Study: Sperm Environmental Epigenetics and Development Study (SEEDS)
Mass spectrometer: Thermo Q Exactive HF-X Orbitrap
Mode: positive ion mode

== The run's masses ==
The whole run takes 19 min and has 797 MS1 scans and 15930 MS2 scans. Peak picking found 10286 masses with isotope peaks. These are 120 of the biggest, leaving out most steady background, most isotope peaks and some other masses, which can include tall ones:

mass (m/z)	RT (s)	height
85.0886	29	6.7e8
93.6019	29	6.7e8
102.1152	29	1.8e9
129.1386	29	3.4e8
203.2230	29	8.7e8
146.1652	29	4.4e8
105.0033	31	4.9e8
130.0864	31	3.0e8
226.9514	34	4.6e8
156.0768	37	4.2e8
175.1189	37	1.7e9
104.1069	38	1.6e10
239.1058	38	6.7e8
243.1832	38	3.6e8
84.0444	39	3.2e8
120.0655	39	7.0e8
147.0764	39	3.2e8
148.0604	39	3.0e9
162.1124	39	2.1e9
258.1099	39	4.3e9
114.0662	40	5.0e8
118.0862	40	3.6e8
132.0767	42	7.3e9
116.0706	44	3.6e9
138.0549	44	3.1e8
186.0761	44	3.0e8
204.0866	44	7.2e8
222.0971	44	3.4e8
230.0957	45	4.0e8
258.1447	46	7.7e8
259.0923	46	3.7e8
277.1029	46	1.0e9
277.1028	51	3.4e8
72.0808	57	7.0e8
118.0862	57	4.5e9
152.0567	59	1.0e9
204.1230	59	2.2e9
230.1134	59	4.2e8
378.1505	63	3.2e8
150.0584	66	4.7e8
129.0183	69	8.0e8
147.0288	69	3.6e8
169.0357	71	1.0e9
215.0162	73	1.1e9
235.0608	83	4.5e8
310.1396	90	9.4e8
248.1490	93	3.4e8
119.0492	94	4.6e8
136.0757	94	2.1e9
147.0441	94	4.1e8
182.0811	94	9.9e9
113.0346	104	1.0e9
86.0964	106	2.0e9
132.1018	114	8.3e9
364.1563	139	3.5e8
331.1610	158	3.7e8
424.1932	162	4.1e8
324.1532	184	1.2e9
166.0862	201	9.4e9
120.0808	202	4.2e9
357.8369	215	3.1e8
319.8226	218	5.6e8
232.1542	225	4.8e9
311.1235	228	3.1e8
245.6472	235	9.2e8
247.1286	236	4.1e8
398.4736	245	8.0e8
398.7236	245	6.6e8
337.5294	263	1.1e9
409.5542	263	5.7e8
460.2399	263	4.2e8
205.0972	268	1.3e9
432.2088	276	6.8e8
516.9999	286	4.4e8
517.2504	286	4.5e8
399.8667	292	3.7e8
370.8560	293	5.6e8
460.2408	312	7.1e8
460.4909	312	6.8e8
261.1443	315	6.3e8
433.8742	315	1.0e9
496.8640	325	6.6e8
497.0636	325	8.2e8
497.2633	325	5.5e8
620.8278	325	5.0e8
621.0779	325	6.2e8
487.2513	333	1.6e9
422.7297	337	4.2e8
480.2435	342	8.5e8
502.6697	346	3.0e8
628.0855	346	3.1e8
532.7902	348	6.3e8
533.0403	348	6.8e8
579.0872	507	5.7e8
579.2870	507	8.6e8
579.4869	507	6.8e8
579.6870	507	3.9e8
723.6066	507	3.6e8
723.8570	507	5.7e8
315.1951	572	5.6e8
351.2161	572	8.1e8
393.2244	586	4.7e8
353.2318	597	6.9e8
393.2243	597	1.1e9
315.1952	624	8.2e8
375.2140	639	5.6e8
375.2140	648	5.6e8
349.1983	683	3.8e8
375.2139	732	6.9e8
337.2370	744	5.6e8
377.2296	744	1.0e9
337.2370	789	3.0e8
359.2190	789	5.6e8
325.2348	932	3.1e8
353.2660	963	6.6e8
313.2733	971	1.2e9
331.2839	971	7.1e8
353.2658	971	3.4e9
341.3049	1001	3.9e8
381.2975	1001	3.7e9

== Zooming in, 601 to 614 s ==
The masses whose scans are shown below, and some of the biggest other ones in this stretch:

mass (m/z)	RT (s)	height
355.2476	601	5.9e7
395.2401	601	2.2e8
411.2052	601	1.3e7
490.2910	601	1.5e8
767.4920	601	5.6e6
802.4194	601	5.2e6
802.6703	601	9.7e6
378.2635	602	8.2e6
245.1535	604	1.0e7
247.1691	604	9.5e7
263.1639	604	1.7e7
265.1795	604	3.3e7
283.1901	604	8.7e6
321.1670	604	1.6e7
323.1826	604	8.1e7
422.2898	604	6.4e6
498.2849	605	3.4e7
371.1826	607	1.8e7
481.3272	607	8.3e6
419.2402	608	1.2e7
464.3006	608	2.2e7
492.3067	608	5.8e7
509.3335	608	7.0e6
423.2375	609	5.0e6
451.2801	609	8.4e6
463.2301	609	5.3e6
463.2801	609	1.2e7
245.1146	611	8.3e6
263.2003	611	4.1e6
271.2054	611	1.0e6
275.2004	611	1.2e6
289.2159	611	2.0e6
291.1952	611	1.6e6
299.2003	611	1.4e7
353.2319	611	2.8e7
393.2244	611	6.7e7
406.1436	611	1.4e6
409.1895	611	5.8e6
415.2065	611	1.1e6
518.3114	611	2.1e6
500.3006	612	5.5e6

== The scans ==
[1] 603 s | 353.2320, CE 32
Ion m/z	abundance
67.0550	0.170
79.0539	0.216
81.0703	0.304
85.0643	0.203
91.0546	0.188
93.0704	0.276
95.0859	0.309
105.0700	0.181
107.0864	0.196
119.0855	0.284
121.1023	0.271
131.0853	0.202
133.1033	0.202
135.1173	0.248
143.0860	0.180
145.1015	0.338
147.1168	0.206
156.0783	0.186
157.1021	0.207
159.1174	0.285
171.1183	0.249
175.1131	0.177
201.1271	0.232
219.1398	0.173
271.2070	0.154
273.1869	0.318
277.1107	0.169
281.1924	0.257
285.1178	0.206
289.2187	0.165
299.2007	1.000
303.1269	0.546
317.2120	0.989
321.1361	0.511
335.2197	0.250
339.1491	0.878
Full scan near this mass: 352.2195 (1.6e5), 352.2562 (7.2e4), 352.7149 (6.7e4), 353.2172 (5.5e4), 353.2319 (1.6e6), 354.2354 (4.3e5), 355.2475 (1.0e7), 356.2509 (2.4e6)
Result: C20H33O5+; most likely C20H32O5 as [M+H]+. No structure assigned. (p = 0.75).
Assigned peaks: 67.0550 C5H7+ | 79.0539 C6H7+ | 81.0703 C6H9+ | 85.0643 C5H9O+ | 91.0546 C7H7+ | 93.0704 C7H9+ | 95.0859 C7H11+ | 105.0700 C8H9+ | 107.0864 C8H11+ | 119.0855 C9H11+ | 131.0853 C10H11+ | 135.1173 C10H15+ | 143.0860 C11H11+ | 145.1015 C11H13+ | 147.1168 C11H15+ | 157.1021 C12H13+ | 159.1174 C12H15+ | 299.2007 C20H27O2+ | 317.2120 C20H29O3+

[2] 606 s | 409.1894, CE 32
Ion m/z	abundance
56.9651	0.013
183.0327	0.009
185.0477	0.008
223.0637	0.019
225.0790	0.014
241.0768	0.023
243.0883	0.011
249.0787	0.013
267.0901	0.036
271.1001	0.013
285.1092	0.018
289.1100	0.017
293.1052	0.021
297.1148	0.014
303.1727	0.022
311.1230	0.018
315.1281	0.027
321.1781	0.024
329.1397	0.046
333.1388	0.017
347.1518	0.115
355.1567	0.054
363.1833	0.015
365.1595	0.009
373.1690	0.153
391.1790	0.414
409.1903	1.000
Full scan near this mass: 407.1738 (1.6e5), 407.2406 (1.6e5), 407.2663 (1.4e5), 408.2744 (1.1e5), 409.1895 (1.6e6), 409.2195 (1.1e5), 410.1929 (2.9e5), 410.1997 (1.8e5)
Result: Likely metal adduct ion. (p = 0.54)

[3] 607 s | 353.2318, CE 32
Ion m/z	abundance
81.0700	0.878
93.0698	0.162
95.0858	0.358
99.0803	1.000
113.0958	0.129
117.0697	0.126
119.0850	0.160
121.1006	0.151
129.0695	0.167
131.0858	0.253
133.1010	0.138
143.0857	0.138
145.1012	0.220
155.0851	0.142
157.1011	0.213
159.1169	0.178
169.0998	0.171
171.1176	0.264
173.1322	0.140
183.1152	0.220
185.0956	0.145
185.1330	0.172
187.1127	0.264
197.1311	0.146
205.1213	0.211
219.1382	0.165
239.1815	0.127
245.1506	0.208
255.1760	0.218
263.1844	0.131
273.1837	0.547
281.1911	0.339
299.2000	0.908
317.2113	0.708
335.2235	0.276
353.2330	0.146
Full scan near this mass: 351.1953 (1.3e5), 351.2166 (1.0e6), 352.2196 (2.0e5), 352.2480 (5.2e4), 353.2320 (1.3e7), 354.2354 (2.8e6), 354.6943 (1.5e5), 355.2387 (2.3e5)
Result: The ion is C20H33O5+. (p = 1.00).
Assigned peaks: 81.0700 C6H9+ | 93.0698 C7H9+ | 95.0858 C7H11+ | 99.0803 C6H11O+ | 113.0958 C7H13O+ | 117.0697 C9H9+ | 119.0850 C9H11+ | 121.1006 C9H13+ | 129.0695 C10H9+ | 131.0858 C10H11+ | 133.1010 C10H13+ | 143.0857 C11H11+ | 145.1012 C11H13+ | 155.0851 C12H11+ | 157.1011 C12H13+ | 159.1169 C12H15+ | 171.1176 C13H15+ | 173.1322 C13H17+ | 185.0956 C13H13O+ | 185.1330 C14H17+ | 187.1127 C13H15O+ | 219.1382 C14H19O2+ | 281.1911 C20H25O+ | 299.2000 C20H27O2+ | 317.2113 C20H29O3+ | 353.2330 precursor

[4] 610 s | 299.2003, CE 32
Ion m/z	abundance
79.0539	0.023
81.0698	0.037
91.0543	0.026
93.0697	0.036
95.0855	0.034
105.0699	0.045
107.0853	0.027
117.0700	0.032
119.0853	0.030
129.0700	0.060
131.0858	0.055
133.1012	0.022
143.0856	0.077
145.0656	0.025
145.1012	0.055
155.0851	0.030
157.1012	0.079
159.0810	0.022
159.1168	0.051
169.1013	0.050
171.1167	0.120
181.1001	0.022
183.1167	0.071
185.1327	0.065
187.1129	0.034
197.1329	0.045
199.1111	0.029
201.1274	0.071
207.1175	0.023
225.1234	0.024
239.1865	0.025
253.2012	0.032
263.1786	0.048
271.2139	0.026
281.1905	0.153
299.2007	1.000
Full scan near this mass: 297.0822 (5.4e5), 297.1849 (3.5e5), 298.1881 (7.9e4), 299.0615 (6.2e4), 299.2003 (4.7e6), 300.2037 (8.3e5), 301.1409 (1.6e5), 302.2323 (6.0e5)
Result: The ion is C20H27O2+. (p = 1.00).
Assigned peaks: 79.0539 C6H7+ | 81.0698 C6H9+ | 91.0543 C7H7+ | 93.0697 C7H9+ | 95.0855 C7H11+ | 105.0699 C8H9+ | 107.0853 C8H11+ | 117.0700 C9H9+ | 119.0853 C9H11+ | 129.0700 C10H9+ | 131.0858 C10H11+ | 133.1012 C10H13+ | 143.0856 C11H11+ | 145.0656 C10H9O+ | 145.1012 C11H13+ | 155.0851 C12H11+ | 157.1012 C12H13+ | 159.0810 C11H11O+ | 159.1168 C12H15+ | 169.1013 C13H13+ | 171.1167 C13H15+ | 183.1167 C14H15+ | 185.1327 C14H17+ | 197.1329 C15H17+ | 199.1111 C14H15O+ | 201.1274 C14H17O+ | 263.1786 C20H23+ | 281.1905 C20H25O+ | 299.2007 precursor

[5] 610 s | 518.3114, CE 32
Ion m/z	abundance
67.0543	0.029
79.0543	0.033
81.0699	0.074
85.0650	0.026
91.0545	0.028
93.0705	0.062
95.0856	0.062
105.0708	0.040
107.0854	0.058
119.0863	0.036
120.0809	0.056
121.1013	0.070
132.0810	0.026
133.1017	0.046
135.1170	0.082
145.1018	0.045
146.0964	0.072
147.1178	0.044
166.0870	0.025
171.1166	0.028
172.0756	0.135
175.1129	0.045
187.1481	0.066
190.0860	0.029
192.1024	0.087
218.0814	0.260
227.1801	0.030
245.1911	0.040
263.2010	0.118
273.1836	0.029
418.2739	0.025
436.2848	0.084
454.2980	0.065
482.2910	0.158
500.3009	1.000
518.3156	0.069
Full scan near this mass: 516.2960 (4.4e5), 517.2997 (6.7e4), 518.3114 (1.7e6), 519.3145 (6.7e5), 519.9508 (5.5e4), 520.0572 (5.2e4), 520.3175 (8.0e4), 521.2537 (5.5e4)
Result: C29H44NO7+; most likely C29H43NO7 as [M+H]+. No structure assigned. (p = 0.85).
Assigned peaks: 81.0699 C6H9+ | 93.0705 C7H9+ | 95.0856 C7H11+ | 105.0708 C8H9+ | 107.0854 C8H11+ | 120.0809 C8H10N+ | 121.1013 C9H13+ | 133.1017 C10H13+ | 135.1170 C10H15+ | 145.1018 C11H13+ | 146.0964 C10H12N+ | 147.1178 C11H15+ | 172.0756 C11H10NO+ | 175.1129 C12H15O+ | 187.1481 C14H19+ | 192.1024 C11H14NO2+ | 218.0814 C12H12NO3+ | 245.1911 C17H25O+ | 263.2010 C17H27O2+ | 436.2848 C28H38NO3+ | 482.2910 C29H40NO5+ | 500.3009 C29H42NO6+ | 518.3156 precursor

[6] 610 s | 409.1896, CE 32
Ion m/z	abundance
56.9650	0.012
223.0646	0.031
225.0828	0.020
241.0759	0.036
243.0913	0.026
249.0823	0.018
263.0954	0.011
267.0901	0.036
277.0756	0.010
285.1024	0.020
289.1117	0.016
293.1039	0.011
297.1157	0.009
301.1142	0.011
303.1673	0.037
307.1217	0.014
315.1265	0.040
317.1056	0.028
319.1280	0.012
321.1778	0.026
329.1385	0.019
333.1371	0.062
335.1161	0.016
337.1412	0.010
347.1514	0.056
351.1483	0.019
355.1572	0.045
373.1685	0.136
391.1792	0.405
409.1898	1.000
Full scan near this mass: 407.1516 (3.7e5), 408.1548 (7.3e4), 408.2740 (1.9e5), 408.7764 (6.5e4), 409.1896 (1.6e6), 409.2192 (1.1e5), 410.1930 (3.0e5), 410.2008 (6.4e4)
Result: Likely metal adduct ion. (p = 0.54)

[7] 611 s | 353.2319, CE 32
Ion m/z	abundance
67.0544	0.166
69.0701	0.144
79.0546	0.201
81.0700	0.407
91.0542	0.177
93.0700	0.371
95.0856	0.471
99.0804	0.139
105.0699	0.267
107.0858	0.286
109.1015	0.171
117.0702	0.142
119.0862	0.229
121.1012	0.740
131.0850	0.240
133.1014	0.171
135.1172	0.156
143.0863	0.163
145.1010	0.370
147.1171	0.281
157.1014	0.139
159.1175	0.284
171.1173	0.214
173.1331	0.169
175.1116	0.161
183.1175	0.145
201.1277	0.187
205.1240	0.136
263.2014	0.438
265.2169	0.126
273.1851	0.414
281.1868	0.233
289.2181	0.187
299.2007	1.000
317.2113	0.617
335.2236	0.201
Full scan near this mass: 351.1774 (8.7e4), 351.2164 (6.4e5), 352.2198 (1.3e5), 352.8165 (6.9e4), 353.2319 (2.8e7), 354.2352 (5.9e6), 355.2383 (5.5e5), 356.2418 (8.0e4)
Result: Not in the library, but it fragments like 16,16-dimethyl Prostaglandin E1 (CCCCC(C)(C)C(O)C=CC1C(O)CC(=O)C1CCCCCCC(=O)O) offset by -30.0470 = -C2H6. Formula C20H32O5, [M+H]+. Treat the relationship as a lead only.
Assigned peaks: 69.0701 C5H9+ | 79.0546 C6H7+ | 81.0700 C6H9+ | 91.0542 C7H7+ | 93.0700 C7H9+ | 95.0856 C7H11+ | 105.0699 C8H9+ | 107.0858 C8H11+ | 109.1015 C8H13+ | 117.0702 C9H9+ | 121.1012 C9H13+ | 131.0850 C10H11+ | 133.1014 C10H13+ | 135.1172 C10H15+ | 143.0863 C11H11+ | 145.1010 C11H13+ | 147.1171 C11H15+ | 157.1014 C12H13+ | 159.1175 C12H15+ | 171.1173 C13H15+ | 173.1331 C13H17+ | 175.1116 C12H15O+ | 183.1175 C14H15+ | 273.1851 C18H25O2+ | 299.2007 C20H27O2+ | 317.2113 C20H29O3+

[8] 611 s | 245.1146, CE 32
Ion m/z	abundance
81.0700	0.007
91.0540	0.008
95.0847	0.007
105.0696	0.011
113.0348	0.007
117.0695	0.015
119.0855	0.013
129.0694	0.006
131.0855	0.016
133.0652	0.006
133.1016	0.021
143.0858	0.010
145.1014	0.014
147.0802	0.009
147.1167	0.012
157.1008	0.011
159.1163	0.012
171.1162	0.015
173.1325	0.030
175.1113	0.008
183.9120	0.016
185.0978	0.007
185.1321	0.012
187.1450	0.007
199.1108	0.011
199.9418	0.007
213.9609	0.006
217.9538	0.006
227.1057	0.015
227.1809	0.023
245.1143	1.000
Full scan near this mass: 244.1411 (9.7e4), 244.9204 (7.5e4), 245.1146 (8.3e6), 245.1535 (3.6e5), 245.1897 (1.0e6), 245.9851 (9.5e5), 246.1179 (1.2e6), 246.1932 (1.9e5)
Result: By mass alone: 173.1325 C13H17+, 159.1163 C12H15+, 147.1167 C11H15+, 145.1014 C11H13+, 133.1016 C10H13+, 131.0855 C10H11+, 119.0855 C9H11+, 117.0695 C9H9+, 113.0348 C4H5N2O2+, 105.0696 C8H9+, 91.0540 C7H7+, 81.0700 C6H9+.

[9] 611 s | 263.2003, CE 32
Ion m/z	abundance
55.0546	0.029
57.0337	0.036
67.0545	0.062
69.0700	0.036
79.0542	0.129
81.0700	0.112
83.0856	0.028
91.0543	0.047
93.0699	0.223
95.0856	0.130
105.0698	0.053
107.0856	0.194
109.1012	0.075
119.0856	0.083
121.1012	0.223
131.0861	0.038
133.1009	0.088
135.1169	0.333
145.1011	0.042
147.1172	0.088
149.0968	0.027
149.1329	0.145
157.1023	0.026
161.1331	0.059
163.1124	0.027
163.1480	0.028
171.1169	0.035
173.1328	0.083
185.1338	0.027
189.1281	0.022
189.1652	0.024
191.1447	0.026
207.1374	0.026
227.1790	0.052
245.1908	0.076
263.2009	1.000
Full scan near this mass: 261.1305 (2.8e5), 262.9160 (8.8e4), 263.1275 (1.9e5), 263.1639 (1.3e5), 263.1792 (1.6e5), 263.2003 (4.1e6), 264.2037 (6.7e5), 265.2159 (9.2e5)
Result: The ion is C17H27O2+. (p = 1.00).
Assigned peaks: 55.0546 C4H7+ | 57.0337 C3H5O+ | 67.0545 C5H7+ | 69.0700 C5H9+ | 79.0542 C6H7+ | 81.0700 C6H9+ | 83.0856 C6H11+ | 91.0543 C7H7+ | 93.0699 C7H9+ | 95.0856 C7H11+ | 105.0698 C8H9+ | 107.0856 C8H11+ | 109.1012 C8H13+ | 119.0856 C9H11+ | 121.1012 C9H13+ | 131.0861 C10H11+ | 133.1009 C10H13+ | 135.1169 C10H15+ | 145.1011 C11H13+ | 147.1172 C11H15+ | 149.0968 C10H13O+ | 149.1329 C11H17+ | 161.1331 C12H17+ | 163.1124 C11H15O+ | 163.1480 C12H19+ | 173.1328 C13H17+ | 189.1281 C13H17O+ | 207.1374 C13H19O2+ | 227.1790 C17H23+ | 245.1908 C17H25O+ | 263.2009 precursor

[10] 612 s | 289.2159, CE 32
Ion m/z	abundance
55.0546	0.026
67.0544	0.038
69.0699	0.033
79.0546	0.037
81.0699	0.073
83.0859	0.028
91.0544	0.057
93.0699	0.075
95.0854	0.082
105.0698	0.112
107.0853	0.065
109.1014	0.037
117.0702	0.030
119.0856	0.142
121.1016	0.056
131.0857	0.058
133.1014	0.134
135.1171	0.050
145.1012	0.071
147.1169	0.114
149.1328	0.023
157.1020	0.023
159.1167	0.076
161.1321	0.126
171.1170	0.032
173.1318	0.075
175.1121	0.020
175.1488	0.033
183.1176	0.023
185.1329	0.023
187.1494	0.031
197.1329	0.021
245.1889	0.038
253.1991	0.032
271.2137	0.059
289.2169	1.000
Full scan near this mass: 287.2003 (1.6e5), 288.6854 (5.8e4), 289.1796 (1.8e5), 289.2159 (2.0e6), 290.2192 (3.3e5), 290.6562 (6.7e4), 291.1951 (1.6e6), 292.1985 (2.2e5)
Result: The ion is C19H29O2+. (p = 1.00).
Assigned peaks: 55.0546 C4H7+ | 67.0544 C5H7+ | 69.0699 C5H9+ | 79.0546 C6H7+ | 81.0699 C6H9+ | 83.0859 C6H11+ | 91.0544 C7H7+ | 93.0699 C7H9+ | 95.0854 C7H11+ | 105.0698 C8H9+ | 107.0853 C8H11+ | 109.1014 C8H13+ | 117.0702 C9H9+ | 119.0856 C9H11+ | 121.1016 C9H13+ | 131.0857 C10H11+ | 133.1014 C10H13+ | 135.1171 C10H15+ | 145.1012 C11H13+ | 147.1169 C11H15+ | 149.1328 C11H17+ | 157.1020 C12H13+ | 159.1167 C12H15+ | 161.1321 C12H17+ | 171.1170 C13H15+ | 173.1318 C13H17+ | 175.1121 C12H15O+ | 175.1488 C13H19+ | 185.1329 C14H17+ | 289.2169 precursor

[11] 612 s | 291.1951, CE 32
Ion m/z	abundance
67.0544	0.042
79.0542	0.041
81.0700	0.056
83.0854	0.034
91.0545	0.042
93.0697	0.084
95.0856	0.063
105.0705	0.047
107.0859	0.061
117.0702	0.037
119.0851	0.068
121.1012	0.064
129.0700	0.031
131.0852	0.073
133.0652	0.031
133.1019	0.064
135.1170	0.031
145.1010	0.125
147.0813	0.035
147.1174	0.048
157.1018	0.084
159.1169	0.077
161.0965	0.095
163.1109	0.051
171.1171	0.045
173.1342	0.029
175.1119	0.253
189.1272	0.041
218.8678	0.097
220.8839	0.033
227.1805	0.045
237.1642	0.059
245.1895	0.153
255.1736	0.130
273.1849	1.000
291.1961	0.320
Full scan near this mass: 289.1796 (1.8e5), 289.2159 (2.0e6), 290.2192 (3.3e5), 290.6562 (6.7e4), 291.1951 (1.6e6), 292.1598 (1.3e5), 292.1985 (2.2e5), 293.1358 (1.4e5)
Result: The ion is C18H27O3+. (p = 1.00).
Ranked candidates for C18H26O3 [M+H]+: CCC=CC=C1C(=O)C=CC1CCCCCCCC(=O)O 0.22 | CCC1C=CC(=O)C1=CC=CCCCCCCCC(=O)O 0.04 | not listed 0.74
Assigned peaks: 67.0544 C5H7+ | 79.0542 C6H7+ | 81.0700 C6H9+ | 91.0545 C7H7+ | 93.0697 C7H9+ | 95.0856 C7H11+ | 105.0705 C8H9+ | 107.0859 C8H11+ | 119.0851 C9H11+ | 121.1012 C9H13+ | 131.0852 C10H11+ | 133.1019 C10H13+ | 145.1010 C11H13+ | 147.1174 C11H15+ | 157.1018 C12H13+ | 159.1169 C12H15+ | 161.0965 C11H13O+ | 163.1109 C11H15O+ | 171.1171 C13H15+ | 175.1119 C12H15O+ | 189.1272 C13H17O+ | 227.1805 C17H23+ | 237.1642 C18H21+ | 245.1895 C17H25O+ | 255.1736 C18H23O+ | 273.1849 C18H25O2+ | 291.1961 precursor

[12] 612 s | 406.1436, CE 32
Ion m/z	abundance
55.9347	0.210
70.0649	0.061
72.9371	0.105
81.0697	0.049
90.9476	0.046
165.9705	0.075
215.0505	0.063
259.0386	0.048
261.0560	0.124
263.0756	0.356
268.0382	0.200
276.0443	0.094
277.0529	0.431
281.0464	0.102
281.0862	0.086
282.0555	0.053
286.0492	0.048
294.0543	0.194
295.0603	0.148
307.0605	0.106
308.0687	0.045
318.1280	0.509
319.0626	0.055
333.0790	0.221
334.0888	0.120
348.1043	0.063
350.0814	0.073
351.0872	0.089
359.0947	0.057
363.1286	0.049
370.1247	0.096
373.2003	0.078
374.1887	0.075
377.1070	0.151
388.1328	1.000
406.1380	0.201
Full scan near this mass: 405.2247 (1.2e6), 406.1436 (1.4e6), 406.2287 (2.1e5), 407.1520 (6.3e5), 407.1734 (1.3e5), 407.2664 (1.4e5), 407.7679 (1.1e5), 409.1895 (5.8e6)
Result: Likely metal adduct ion. (p = 0.51)

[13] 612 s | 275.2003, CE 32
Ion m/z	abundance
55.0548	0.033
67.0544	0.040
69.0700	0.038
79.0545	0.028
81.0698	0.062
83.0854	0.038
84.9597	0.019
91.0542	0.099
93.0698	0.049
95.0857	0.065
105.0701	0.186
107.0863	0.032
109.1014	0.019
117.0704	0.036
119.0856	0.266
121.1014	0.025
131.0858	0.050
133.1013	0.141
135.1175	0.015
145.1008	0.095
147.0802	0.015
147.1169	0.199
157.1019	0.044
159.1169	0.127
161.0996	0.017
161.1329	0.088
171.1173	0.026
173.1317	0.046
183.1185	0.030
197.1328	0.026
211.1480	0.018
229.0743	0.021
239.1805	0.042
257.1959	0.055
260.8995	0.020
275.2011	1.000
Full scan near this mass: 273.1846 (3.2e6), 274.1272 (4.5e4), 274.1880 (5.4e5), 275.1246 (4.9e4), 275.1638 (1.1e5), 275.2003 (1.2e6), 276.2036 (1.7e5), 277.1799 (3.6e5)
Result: The ion is C18H27O2+. (p = 1.00). Likely class: Fatty Acyls.
Assigned peaks: 55.0548 C4H7+ | 67.0544 C5H7+ | 69.0700 C5H9+ | 79.0545 C6H7+ | 81.0698 C6H9+ | 83.0854 C6H11+ | 91.0542 C7H7+ | 93.0698 C7H9+ | 95.0857 C7H11+ | 105.0701 C8H9+ | 107.0863 C8H11+ | 109.1014 C8H13+ | 117.0704 C9H9+ | 119.0856 C9H11+ | 121.1014 C9H13+ | 131.0858 C10H11+ | 133.1013 C10H13+ | 135.1175 C10H15+ | 145.1008 C11H13+ | 147.0802 C10H11O+ | 147.1169 C11H15+ | 157.1019 C12H13+ | 159.1169 C12H15+ | 161.1329 C12H17+ | 171.1173 C13H15+ | 173.1317 C13H17+ | 197.1328 C15H17+ | 211.1480 C16H19+ | 239.1805 C18H23+ | 275.2011 precursor

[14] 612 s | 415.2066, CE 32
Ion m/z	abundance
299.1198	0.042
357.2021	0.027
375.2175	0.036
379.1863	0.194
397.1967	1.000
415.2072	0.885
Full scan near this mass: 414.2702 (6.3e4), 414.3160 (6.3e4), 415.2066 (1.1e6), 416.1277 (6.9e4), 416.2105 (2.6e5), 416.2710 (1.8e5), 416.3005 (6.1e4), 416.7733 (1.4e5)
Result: Neutral losses: H2O to 397.1967, 2 H2O to 379.1863.

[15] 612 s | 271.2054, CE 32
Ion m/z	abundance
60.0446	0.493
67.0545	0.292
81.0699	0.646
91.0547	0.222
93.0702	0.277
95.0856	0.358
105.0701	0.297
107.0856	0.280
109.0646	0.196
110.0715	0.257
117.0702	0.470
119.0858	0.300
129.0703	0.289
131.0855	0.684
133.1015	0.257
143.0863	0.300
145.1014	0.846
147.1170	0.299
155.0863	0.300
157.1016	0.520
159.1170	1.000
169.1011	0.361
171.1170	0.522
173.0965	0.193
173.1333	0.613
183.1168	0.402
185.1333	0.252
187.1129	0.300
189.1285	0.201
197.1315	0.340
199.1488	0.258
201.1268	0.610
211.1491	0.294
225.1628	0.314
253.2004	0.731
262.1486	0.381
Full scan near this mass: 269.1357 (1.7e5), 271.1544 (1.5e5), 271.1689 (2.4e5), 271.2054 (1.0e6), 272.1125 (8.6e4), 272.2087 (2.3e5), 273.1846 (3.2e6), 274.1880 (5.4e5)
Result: Neutral losses: C2H6O to 225.1628. By mass alone: 171.1170 C13H15+, 169.1011 C13H13+, 159.1170 C12H15+, 157.1016 C12H13+, 147.1170 C11H15+, 145.1014 C11H13+, 133.1015 C10H13+, 131.0855 C10H11+, 129.0703 C10H9+, 119.0858 C9H11+, 117.0702 C9H9+, 109.0646 C7H9O+, 107.0856 C8H11+, 105.0701 C8H9+, 95.0856 C7H11+, 93.0702 C7H9+, 91.0547 C7H7+, 81.0699 C6H9+, 67.0545 C5H7+, 60.0446 C2H6NO+.

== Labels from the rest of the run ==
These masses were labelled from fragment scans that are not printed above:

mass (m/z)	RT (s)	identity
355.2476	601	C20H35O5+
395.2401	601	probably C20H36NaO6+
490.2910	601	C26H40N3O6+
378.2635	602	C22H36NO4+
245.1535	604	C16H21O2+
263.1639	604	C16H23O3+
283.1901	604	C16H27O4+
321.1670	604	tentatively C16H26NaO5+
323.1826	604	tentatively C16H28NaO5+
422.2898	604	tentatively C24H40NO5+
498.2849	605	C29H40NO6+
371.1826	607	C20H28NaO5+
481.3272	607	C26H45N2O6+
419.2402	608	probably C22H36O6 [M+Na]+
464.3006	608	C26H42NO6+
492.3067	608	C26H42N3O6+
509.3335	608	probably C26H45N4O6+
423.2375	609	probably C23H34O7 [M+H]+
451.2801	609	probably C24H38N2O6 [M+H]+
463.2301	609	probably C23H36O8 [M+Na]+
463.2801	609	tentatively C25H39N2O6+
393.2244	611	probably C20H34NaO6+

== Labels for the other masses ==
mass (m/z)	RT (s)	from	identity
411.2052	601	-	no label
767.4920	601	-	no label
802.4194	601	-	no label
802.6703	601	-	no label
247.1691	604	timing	probably [M+H-2H2O]+ of the molecule that gives 283.1901 (C16H26O4)
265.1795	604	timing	probably [M+H-H2O]+ of the molecule that gives 283.1901 (C16H26O4)
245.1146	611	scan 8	no label
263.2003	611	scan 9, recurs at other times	C17H27O2+ (perhaps background, or a peak's tail)
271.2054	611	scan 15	no label
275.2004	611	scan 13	C18H27O2+
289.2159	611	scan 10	C19H29O2+
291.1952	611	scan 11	C18H27O3+
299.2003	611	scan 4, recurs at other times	C20H27O2+ (perhaps background, or a peak's tail)
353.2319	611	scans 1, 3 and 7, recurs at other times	probably C20H32O5 [M+H]+ (perhaps background, or a peak's tail)
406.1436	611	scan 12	probably a metal adduct ion
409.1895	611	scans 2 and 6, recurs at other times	probably a metal adduct ion (perhaps background, or a peak's tail)
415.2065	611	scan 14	no label
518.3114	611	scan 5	probably C29H43NO7 [M+H]+
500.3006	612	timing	probably [M+H-H2O]+ of the molecule that gives 518.3114 (C29H43NO7)

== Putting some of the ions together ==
- At 604 s, 3 masses probably come from one molecule, C16H26O4: 283.1901 [M+H]+, 265.1795 [M+H-H2O]+ and 247.1691 [M+H-2H2O]+.
- At 611 s, 2 masses probably come from one molecule, C29H43NO7: 518.3114 [M+H]+ and 500.3006 [M+H-H2O]+.